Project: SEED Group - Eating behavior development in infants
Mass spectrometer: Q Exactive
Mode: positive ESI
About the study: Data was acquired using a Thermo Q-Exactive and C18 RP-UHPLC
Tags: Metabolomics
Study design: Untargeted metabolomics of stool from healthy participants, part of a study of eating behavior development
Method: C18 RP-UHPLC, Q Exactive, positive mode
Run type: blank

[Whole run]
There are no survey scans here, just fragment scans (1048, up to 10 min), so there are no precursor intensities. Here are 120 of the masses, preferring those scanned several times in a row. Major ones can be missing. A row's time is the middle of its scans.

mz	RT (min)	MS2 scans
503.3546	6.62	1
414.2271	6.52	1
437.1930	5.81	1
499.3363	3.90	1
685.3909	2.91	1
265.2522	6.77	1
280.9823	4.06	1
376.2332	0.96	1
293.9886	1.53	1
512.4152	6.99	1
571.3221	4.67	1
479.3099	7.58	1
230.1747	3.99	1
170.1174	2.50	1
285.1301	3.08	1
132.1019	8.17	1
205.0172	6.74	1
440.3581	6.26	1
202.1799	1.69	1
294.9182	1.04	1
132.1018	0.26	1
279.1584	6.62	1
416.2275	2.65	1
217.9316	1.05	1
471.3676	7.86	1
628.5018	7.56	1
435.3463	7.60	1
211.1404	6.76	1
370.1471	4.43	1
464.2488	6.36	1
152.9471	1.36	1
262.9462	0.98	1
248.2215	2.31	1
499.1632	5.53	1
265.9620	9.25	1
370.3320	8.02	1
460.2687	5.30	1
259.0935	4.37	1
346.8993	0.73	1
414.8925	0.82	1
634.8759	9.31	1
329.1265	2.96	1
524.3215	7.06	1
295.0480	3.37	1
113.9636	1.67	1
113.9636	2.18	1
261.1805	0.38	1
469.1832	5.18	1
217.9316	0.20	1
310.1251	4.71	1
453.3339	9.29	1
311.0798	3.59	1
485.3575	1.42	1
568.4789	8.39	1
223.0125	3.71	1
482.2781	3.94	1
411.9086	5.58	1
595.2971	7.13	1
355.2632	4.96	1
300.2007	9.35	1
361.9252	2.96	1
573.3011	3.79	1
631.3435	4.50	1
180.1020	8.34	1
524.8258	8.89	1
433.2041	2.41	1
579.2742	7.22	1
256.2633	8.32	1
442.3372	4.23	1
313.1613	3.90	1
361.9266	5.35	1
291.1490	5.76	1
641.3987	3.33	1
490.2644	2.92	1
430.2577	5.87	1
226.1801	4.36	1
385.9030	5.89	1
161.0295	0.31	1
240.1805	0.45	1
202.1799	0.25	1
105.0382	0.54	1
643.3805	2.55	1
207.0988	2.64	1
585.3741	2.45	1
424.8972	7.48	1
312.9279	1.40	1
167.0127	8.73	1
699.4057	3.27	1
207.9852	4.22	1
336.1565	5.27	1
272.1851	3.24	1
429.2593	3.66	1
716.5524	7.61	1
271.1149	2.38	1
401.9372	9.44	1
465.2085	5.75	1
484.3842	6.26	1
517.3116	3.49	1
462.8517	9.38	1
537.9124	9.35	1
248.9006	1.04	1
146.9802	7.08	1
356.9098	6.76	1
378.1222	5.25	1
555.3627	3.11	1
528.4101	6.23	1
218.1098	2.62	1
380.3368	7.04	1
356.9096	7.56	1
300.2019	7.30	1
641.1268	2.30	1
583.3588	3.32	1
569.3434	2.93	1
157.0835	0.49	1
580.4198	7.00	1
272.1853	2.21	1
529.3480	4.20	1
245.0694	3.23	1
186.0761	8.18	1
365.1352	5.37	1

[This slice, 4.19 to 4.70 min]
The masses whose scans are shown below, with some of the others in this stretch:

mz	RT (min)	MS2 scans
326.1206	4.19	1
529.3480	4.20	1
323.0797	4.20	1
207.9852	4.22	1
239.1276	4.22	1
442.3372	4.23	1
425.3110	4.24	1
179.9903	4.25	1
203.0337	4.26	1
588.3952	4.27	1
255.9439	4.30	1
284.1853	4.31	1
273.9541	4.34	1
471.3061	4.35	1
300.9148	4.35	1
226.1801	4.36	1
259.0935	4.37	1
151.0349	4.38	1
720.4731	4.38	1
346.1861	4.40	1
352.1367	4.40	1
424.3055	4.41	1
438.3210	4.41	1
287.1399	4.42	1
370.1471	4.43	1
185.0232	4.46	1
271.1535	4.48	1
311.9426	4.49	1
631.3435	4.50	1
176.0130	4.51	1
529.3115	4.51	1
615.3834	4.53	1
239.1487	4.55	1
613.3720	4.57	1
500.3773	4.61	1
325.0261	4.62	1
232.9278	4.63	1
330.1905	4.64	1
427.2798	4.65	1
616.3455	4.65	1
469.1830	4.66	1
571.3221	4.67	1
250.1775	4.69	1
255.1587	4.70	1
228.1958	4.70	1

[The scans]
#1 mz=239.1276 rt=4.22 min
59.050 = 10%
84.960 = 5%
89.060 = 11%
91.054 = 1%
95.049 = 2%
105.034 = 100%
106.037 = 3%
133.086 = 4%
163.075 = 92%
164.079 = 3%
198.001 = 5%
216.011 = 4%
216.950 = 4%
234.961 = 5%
Ion C13H19O4+, likely [M+H]+ of C13H18O4; structure open. (p = 0.97).
Assigned peaks:
  59.050: C3H7O+ (loss of C10H12O3)
  89.060: C4H9O2+ (loss of C9H10O2)
  105.034: C7H5O+ (loss of C6H14O3)
  133.086: C6H13O3+ (loss of C7H6O)
  163.075: C10H11O2+ (loss of C3H8O2)
Possible structures for C13H18O4 [M+H]+ (probability):
  2-[2-(2-methoxyethoxy)ethoxy]-1-phenylethanone, COCCOCCOCC(=O)c1ccccc1 (14%)
  1-(2-hydroxypropoxy)propan-2-yl benzoate, CC(O)COCC(C)OC(=O)c1ccccc1 (9%)
  other (77%)

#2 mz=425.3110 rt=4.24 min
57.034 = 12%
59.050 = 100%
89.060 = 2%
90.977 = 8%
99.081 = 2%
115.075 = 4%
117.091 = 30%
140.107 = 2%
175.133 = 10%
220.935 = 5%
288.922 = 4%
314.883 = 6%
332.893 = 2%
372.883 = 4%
PPG (7), C21H44O8, [M+H]+, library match (level 2). SMILES CC(O)COC(C)COC(C)COC(C)COC(C)COC(C)COC(C)CO. Belongs to Organic oxygen compounds / Organooxygen compounds.
Assigned peaks:
  57.034: C3H5O+
  59.050: C3H7O+
  89.060: C4H9O2+ (*COC(C)CO)
  99.081: C6H11O+
  115.075: C6H11O2+
  117.091: C6H13O2+
  175.133: C9H19O3+

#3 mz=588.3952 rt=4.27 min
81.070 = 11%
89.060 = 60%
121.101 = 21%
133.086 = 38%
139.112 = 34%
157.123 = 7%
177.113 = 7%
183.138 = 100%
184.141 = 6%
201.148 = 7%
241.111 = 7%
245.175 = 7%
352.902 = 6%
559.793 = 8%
Ion C27H58NO12+, likely [M+NH4]+ of C27H54O12; structure open. (p = 0.96).
Assigned peaks:
  81.070: C6H9+
  89.060: C4H9O2+
  121.101: C9H13+
  133.086: C6H13O3+
  139.112: C9H15O+
  157.123: C9H17O2+
  177.113: C8H17O4+
  183.138: C11H19O2+
  201.148: C11H21O3+
  245.175: C13H25O4+

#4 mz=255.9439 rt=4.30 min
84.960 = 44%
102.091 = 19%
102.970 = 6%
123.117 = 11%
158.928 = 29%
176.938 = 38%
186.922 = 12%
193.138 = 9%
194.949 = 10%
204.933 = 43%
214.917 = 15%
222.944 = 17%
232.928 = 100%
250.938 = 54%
Likely inorganic or metal-containing ion. (p = 0.80)

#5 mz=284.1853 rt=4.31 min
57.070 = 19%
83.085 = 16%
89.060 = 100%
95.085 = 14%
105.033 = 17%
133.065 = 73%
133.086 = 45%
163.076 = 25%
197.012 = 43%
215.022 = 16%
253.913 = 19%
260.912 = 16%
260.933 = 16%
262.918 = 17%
Ion C15H26NO4+, likely [M+NH4]+ of C15H22O4; structure open. (p = 0.97).
Assigned peaks:
  57.070: C4H9+
  83.085: C6H11+
  95.085: C7H11+ (loss of C8H15NO4)
  105.033: C7H5O+
  133.065: C9H9O+

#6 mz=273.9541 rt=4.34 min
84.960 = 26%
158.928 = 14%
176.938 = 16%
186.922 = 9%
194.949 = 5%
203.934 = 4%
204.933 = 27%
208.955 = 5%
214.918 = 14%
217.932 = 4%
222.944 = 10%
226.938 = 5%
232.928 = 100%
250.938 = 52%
Likely inorganic or metal-containing ion. (p = 0.80)

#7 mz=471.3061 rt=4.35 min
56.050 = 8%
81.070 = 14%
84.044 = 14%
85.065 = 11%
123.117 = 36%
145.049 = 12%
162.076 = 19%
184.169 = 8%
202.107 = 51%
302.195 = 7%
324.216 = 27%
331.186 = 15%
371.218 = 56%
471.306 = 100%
Tentative composition C24H43N2O7+. (p = 0.78).
Assigned peaks:
  56.050: C3H6N+
  81.070: C6H9+
  84.044: C4H6NO+
  85.065: C5H9O+
  123.117: C9H15+
  145.049: C6H9O4+
  162.076: C6H12NO4+
  184.169: C11H22NO+
  202.107: C9H16NO4+
  302.195: C15H28NO5+ (loss of C9H15NO2)
  324.216: C18H30NO4+ (loss of C6H13NO3)
  331.186: C15H27N2O6+ (loss of C9H16O)
  371.218: C18H31N2O6+ (loss of C6H12O)
  471.306: precursor

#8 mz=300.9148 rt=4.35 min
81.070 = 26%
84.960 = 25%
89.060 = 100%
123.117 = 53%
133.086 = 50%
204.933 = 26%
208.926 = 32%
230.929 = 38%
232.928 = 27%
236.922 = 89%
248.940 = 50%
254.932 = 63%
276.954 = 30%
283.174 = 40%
Likely inorganic or metal-containing ion. (p = 0.80)

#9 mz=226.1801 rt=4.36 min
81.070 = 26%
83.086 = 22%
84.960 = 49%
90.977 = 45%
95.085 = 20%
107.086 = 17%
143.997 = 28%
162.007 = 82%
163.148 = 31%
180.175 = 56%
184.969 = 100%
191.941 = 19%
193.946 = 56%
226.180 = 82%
The ion is C13H24NO2+. A better scan would help confirm this. Some main peaks are unassigned, so the spectrum may be mixed.

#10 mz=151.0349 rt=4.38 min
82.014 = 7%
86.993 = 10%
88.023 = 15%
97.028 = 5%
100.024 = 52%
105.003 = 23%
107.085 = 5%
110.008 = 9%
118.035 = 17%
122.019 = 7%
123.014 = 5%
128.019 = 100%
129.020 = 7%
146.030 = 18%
Reads as magnesium adduct ion (MgC5H7N2O2+). A better scan would help confirm this. (p = 0.75)

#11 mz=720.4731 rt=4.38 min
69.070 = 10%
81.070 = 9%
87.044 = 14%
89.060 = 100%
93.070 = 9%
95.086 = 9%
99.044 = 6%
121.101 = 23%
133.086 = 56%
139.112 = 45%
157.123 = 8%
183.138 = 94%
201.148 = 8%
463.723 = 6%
Ion C33H70NO15+, likely [M+NH4]+ of C33H66O15; structure open. (p = 0.91).
Assigned peaks:
  69.070: C5H9+
  81.070: C6H9+
  87.044: C4H7O2+
  89.060: C4H9O2+
  93.070: C7H9+
  95.086: C7H11+
  99.044: C5H7O2+
  121.101: C9H13+
  133.086: C6H13O3+
  139.112: C9H15O+
  157.123: C9H17O2+
  183.138: C11H19O2+
  201.148: C11H21O3+

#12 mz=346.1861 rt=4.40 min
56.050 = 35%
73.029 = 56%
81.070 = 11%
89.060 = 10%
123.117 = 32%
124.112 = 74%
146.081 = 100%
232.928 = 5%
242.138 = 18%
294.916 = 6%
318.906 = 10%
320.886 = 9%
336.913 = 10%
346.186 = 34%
Formula candidates: C16H28NO7+, score 0.63. Under C16H28NO7+: peaks explained: 242.138 C12H20NO4+, 123.117 C9H15+, 89.060 C4H9O2+, 81.070 C6H9+, 73.029 C3H5O2+. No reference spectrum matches.

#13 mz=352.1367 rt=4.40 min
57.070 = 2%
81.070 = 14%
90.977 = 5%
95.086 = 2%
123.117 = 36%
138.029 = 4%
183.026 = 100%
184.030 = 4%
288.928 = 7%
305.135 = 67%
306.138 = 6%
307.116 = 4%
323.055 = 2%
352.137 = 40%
By mass alone: 123.117 C9H15+, 81.070 C6H9+. Formula candidates: C21H22NO2S+, score 0.40; C15H23NNaO7+, score 0.18. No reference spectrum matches.

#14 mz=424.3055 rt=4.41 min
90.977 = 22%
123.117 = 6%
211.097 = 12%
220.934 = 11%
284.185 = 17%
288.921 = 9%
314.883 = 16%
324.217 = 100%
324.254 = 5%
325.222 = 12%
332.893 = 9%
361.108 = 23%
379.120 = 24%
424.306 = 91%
The ion is C24H42NO5+. (p = 0.98). Class: Steroids and steroid derivatives. A better scan would help confirm this.
Assigned peaks:
  123.117: C9H15+
  211.097: C11H15O4+
  284.185: C15H26NO4+ (loss of C9H16O)
  324.217: C18H30NO4+ (loss of C6H12O)
  324.254: C19H34NO3+ (loss of C5H8O2)
  424.306: precursor

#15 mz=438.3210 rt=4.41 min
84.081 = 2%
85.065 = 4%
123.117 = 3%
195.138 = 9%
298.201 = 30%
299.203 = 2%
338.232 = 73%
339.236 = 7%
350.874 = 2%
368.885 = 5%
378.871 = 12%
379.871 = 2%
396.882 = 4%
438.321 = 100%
By mass alone: 85.065 C5H9O+. Formula candidates: C25H44NO5+, score 0.45. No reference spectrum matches.

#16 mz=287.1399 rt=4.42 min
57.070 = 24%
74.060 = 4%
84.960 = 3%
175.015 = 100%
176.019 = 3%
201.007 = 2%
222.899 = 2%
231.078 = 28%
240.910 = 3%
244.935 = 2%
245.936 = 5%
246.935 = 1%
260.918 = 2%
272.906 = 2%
Ion C14H24O4P+, likely [M+H]+ of C14H23O4P; structure open. A better scan would help confirm this. (p = 0.90).
Assigned peaks:
  57.070: C4H9+
  175.015: C6H8O4P+ (loss of C8H16)
  231.078: C10H16O4P+ (loss of C4H8)
Possible structures for C14H23O4P [M+H]+ (probability):
  (2,4-ditert-butylphenyl) dihydrogen phosphate, CC(C)(C)c1ccc(OP(=O)(O)O)c(C(C)(C)C)c1 (27%)
  (3,5-ditert-butylphenyl) dihydrogen phosphate, CC(C)(C)c1cc(OP(=O)(O)O)cc(C(C)(C)C)c1 (4%)
  other (69%)

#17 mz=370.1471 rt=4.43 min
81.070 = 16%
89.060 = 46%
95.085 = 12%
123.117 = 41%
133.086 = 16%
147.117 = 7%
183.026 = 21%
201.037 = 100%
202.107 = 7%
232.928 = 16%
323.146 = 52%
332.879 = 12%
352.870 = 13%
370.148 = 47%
By mass alone: 147.117 C11H15+, 133.086 C6H13O3+, 123.117 C9H15+, 95.085 C7H11+, 89.060 C4H9O2+, 81.070 C6H9+. Formula candidates: C15H25NNaO8+, score 0.09. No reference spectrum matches.

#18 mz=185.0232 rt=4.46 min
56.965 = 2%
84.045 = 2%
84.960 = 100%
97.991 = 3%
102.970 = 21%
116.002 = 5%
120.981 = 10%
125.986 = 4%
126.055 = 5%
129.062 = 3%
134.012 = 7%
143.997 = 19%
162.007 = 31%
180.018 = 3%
Reads as calcium adduct ion (CaC5H9N2O3+). (p = 0.93)

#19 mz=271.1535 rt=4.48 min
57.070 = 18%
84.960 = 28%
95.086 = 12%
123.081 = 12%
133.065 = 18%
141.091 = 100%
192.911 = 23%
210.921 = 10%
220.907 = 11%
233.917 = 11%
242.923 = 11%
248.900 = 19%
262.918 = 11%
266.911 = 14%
Ion C14H23O5+, likely [M+H]+ of C14H22O5; structure open. (p = 0.70).
Assigned peaks:
  57.070: C4H9+
  95.086: C7H11+ (loss of C7H12O5)
  123.081: C8H11O+ (loss of C6H12O4)
  133.065: C9H9O+
  141.091: C8H13O2+ (loss of C6H10O3)
Possible structures (probability):
  CC1CCCC=CC(=O)OC(C)C(O)CCC(=O)O1 as [M+H]+ (in silico) (9%)
  ascr#13, CC(CCCC=CC(=O)O)OC1OC(C)C(O)CC1O as [M+H-H2O]+ (6%)
  other (85%)

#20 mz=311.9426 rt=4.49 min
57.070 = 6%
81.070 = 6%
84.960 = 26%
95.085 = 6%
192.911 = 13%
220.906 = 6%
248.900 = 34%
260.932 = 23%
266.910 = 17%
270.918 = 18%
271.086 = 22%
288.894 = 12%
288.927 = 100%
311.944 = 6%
By mass alone: 95.085 C7H11+, 81.070 C6H9+, 57.070 C4H9+. No formula scored well. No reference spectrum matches.

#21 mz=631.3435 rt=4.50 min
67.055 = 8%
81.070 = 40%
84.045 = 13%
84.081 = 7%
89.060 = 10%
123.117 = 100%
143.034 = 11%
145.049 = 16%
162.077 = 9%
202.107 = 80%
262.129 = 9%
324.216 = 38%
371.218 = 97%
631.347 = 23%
By mass alone: 123.117 C9H15+, 89.060 C4H9O2+, 84.081 C5H10N+, 84.045 C4H6NO+, 81.070 C6H9+, 67.055 C5H7+. Formula candidates: C30H51N2O12+, score 0.15. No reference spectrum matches.

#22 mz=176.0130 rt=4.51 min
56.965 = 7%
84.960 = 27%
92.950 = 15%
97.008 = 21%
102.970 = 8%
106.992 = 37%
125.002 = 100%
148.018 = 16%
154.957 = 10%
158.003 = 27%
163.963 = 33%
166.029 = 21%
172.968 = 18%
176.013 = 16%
Reads as calcium adduct ion (CaC6H6N3O+). (p = 0.83)

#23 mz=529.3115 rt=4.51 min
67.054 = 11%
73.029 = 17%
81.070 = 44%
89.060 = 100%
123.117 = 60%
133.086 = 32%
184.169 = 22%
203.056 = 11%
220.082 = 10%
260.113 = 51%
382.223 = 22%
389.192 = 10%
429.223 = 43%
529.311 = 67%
By mass alone: 133.086 C6H13O3+, 123.117 C9H15+, 89.060 C4H9O2+, 81.070 C6H9+, 73.029 C3H5O2+, 67.054 C5H7+. Formula candidates: C26H45N2O9+, score 0.40. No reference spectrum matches.

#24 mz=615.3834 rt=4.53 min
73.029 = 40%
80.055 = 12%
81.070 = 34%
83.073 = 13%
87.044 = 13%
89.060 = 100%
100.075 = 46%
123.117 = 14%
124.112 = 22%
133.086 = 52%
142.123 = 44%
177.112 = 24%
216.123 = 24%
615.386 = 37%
By mass alone: 142.123 C8H16NO+, 133.086 C6H13O3+, 124.112 C8H14N+, 123.117 C9H15+, 89.060 C4H9O2+, 87.044 C4H7O2+, 81.070 C6H9+, 73.029 C3H5O2+. No formula scored well. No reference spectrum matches.

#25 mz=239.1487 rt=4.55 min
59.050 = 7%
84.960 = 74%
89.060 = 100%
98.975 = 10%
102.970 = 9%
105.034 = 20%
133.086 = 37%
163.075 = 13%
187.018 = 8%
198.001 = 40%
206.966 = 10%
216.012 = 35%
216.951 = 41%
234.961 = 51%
Likely pentaethylene glycol, OCCOCCOCCOCCOCCO or a close isomer (C10H22O6, [M+H]+). Some main peaks are unassigned, so the spectrum may be mixed.

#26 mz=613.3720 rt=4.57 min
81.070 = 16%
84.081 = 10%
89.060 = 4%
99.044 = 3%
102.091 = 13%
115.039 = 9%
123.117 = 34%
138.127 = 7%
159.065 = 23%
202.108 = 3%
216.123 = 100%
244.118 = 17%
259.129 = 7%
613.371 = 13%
By mass alone: 138.127 C9H16N+, 123.117 C9H15+, 115.039 C5H7O3+, 84.081 C5H10N+, 81.070 C6H9+. No formula scored well. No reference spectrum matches.

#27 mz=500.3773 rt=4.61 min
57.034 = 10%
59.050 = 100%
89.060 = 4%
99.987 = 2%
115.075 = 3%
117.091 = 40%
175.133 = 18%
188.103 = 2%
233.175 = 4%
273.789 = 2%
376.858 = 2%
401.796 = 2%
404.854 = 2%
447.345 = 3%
Likely PPG (8), CC(O)COC(C)COC(C)COC(C)COC(C)COC(C)COC(C)COC(C)CO (C24H50O9, [M+NH4]+). (p = 0.72). Class: Organooxygen compounds.
Assigned peaks:
  57.034: C3H5O+
  59.050: C3H7O+
  117.091: C6H13O2+
  175.133: C9H19O3+
Possible structures for C24H50O9 [M+NH4]+ (probability):
  PPG (8), CC(O)COC(C)COC(C)COC(C)COC(C)COC(C)COC(C)COC(C)CO (72%)
  CC(O)COC(C)COC(C)COC(C)COCC(C)OCC(C)OCC(C)OCC(C)O (6%)
  other (22%)

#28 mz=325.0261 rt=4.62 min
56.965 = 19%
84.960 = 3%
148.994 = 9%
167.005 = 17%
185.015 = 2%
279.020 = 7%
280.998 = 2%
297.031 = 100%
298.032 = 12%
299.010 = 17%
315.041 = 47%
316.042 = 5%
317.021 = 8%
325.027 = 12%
Reads as calcium adduct ion (CaC9H17O8S+). (p = 0.63)

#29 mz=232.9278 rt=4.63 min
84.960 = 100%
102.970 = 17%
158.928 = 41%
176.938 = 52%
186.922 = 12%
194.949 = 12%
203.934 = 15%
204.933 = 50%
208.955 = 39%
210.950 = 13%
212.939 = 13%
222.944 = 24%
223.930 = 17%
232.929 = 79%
Likely inorganic or metal-containing ion. (p = 0.80)

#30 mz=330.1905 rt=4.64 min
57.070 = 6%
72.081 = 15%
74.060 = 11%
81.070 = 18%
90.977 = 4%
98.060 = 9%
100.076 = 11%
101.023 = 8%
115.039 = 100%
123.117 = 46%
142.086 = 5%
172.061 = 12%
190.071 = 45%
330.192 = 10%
Tentative composition C16H28NO6+. (p = 0.70).
Assigned peaks:
  57.070: C4H9+
  72.081: C4H10N+
  74.060: C3H8NO+
  81.070: C6H9+
  98.060: C5H8NO+
  100.076: C5H10NO+
  101.023: C4H5O3+
  115.039: C5H7O3+
  123.117: C9H15+
  142.086: C7H12NO2+ (loss of C9H16O4)
  172.061: C7H10NO4+ (loss of C9H18O2)
  190.071: C7H12NO5+ (loss of C9H16O)
  330.192: precursor

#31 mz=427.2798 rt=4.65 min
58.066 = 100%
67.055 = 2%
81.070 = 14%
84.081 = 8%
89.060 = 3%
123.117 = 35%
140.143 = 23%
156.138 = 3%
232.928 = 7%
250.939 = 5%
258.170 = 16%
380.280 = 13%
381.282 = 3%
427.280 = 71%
Ion C22H39N2O6+, likely [M+H]+ of C22H38N2O6; structure open. (p = 0.76).
Assigned peaks:
  58.066: C3H8N+
  81.070: C6H9+
  84.081: C5H10N+
  123.117: C9H15+
  140.143: C9H18N+
  258.170: C13H24NO4+ (loss of C9H15NO2)
  427.280: precursor

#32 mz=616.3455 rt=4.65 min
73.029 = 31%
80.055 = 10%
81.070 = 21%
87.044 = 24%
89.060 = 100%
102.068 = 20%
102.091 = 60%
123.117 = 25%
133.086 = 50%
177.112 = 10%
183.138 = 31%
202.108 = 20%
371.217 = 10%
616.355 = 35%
Tentative composition C32H51NNaO9+. Another ion of the same compound would help confirm this. (p = 0.79).
Assigned peaks:
  73.029: C3H5O2+
  81.070: C6H9+
  87.044: C4H7O2+
  102.091: C5H12NO+
  123.117: C9H15+
  183.138: C11H19O2+
  202.108: C9H16NO4+

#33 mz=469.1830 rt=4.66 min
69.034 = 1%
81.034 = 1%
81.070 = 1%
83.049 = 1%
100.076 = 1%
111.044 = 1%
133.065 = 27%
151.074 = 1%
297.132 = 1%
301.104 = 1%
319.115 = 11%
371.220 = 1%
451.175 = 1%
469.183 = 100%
Tentative composition C24H30NaO8+. (p = 0.54).
Assigned peaks:
  81.034: C5H5O+
  133.065: C9H9O+
  301.104: C15H18NaO5+ (loss of C9H12O3)
  319.115: C15H20NaO6+ (loss of C9H10O2)
  451.175: C24H28NaO7+ (loss of H2O)
  469.183: precursor

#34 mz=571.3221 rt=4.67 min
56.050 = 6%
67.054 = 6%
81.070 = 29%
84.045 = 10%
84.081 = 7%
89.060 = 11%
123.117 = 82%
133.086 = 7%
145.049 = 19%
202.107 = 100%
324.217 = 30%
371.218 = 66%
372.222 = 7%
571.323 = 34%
By mass alone: 123.117 C9H15+, 89.060 C4H9O2+, 84.081 C5H10N+, 84.045 C4H6NO+, 81.070 C6H9+, 67.054 C5H7+, 56.050 C3H6N+. Formula candidates: C28H47N2O10+, score 0.40. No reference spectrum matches.

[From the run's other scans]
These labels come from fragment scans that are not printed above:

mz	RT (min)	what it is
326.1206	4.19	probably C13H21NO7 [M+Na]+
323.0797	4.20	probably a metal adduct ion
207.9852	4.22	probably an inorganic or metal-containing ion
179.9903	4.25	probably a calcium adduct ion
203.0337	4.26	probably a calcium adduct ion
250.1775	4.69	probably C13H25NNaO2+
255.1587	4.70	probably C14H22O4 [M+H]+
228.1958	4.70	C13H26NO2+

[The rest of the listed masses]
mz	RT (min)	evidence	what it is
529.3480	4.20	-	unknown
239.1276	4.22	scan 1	probably C13H18O4 [M+H]+
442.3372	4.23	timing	probably [M+NH4]+ of the molecule that gives 425.3110 (putatively PPG (7)), usually a lab contaminant
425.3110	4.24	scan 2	putatively PPG (7), C21H44O8 [M+H]+, usually a lab contaminant
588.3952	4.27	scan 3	probably C27H54O12 [M+NH4]+
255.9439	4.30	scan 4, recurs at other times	probably an inorganic or metal-containing ion (perhaps background, or a peak's tail)
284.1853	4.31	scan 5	probably C15H22O4 [M+NH4]+
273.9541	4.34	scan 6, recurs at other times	probably an inorganic or metal-containing ion (perhaps background, or a peak's tail)
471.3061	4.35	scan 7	tentatively C24H43N2O7+
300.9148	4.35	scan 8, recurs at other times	probably an inorganic or metal-containing ion (perhaps background, or a peak's tail)
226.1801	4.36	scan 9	probably C13H24NO2+ (the spectrum may be mixed)
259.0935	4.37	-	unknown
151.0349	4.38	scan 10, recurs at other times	probably a magnesium adduct ion (perhaps background, or a peak's tail)
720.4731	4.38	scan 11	probably C33H66O15 [M+NH4]+
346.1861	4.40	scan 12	unknown
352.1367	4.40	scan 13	unknown
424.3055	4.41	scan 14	probably C24H42NO5+
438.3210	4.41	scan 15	unknown
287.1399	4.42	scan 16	probably C14H23O4P [M+H]+
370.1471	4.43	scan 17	unknown
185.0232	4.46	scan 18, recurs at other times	probably a calcium adduct ion (perhaps background, or a peak's tail)
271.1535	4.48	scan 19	probably C14H22O5 [M+H]+
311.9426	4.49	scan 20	unknown
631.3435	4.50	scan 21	unknown
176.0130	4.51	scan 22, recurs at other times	probably a calcium adduct ion (perhaps background, or a peak's tail)
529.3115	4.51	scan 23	unknown
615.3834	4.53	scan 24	unknown
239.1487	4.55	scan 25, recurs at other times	likely pentaethylene glycol or an isomer, C10H22O6 [M+H]+ (the spectrum may be mixed), usually a lab contaminant (perhaps background, or a peak's tail)
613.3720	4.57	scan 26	unknown
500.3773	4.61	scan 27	likely PPG (8), C24H50O9 [M+NH4]+, usually a lab contaminant
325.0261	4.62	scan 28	probably a calcium adduct ion
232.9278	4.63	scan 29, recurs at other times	probably an inorganic or metal-containing ion (perhaps background, or a peak's tail)
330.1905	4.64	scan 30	tentatively C16H28NO6+
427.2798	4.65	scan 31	probably C22H38N2O6 [M+H]+
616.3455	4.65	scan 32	tentatively C32H51NNaO9+
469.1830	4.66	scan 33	tentatively C24H30NaO8+
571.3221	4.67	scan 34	unknown

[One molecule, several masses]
- At 4.24 min, 2 masses probably come from one molecule, putatively PPG (7) (C21H44O8), usually a lab contaminant: 425.3110 [M+H]+ and 442.3372 [M+NH4]+.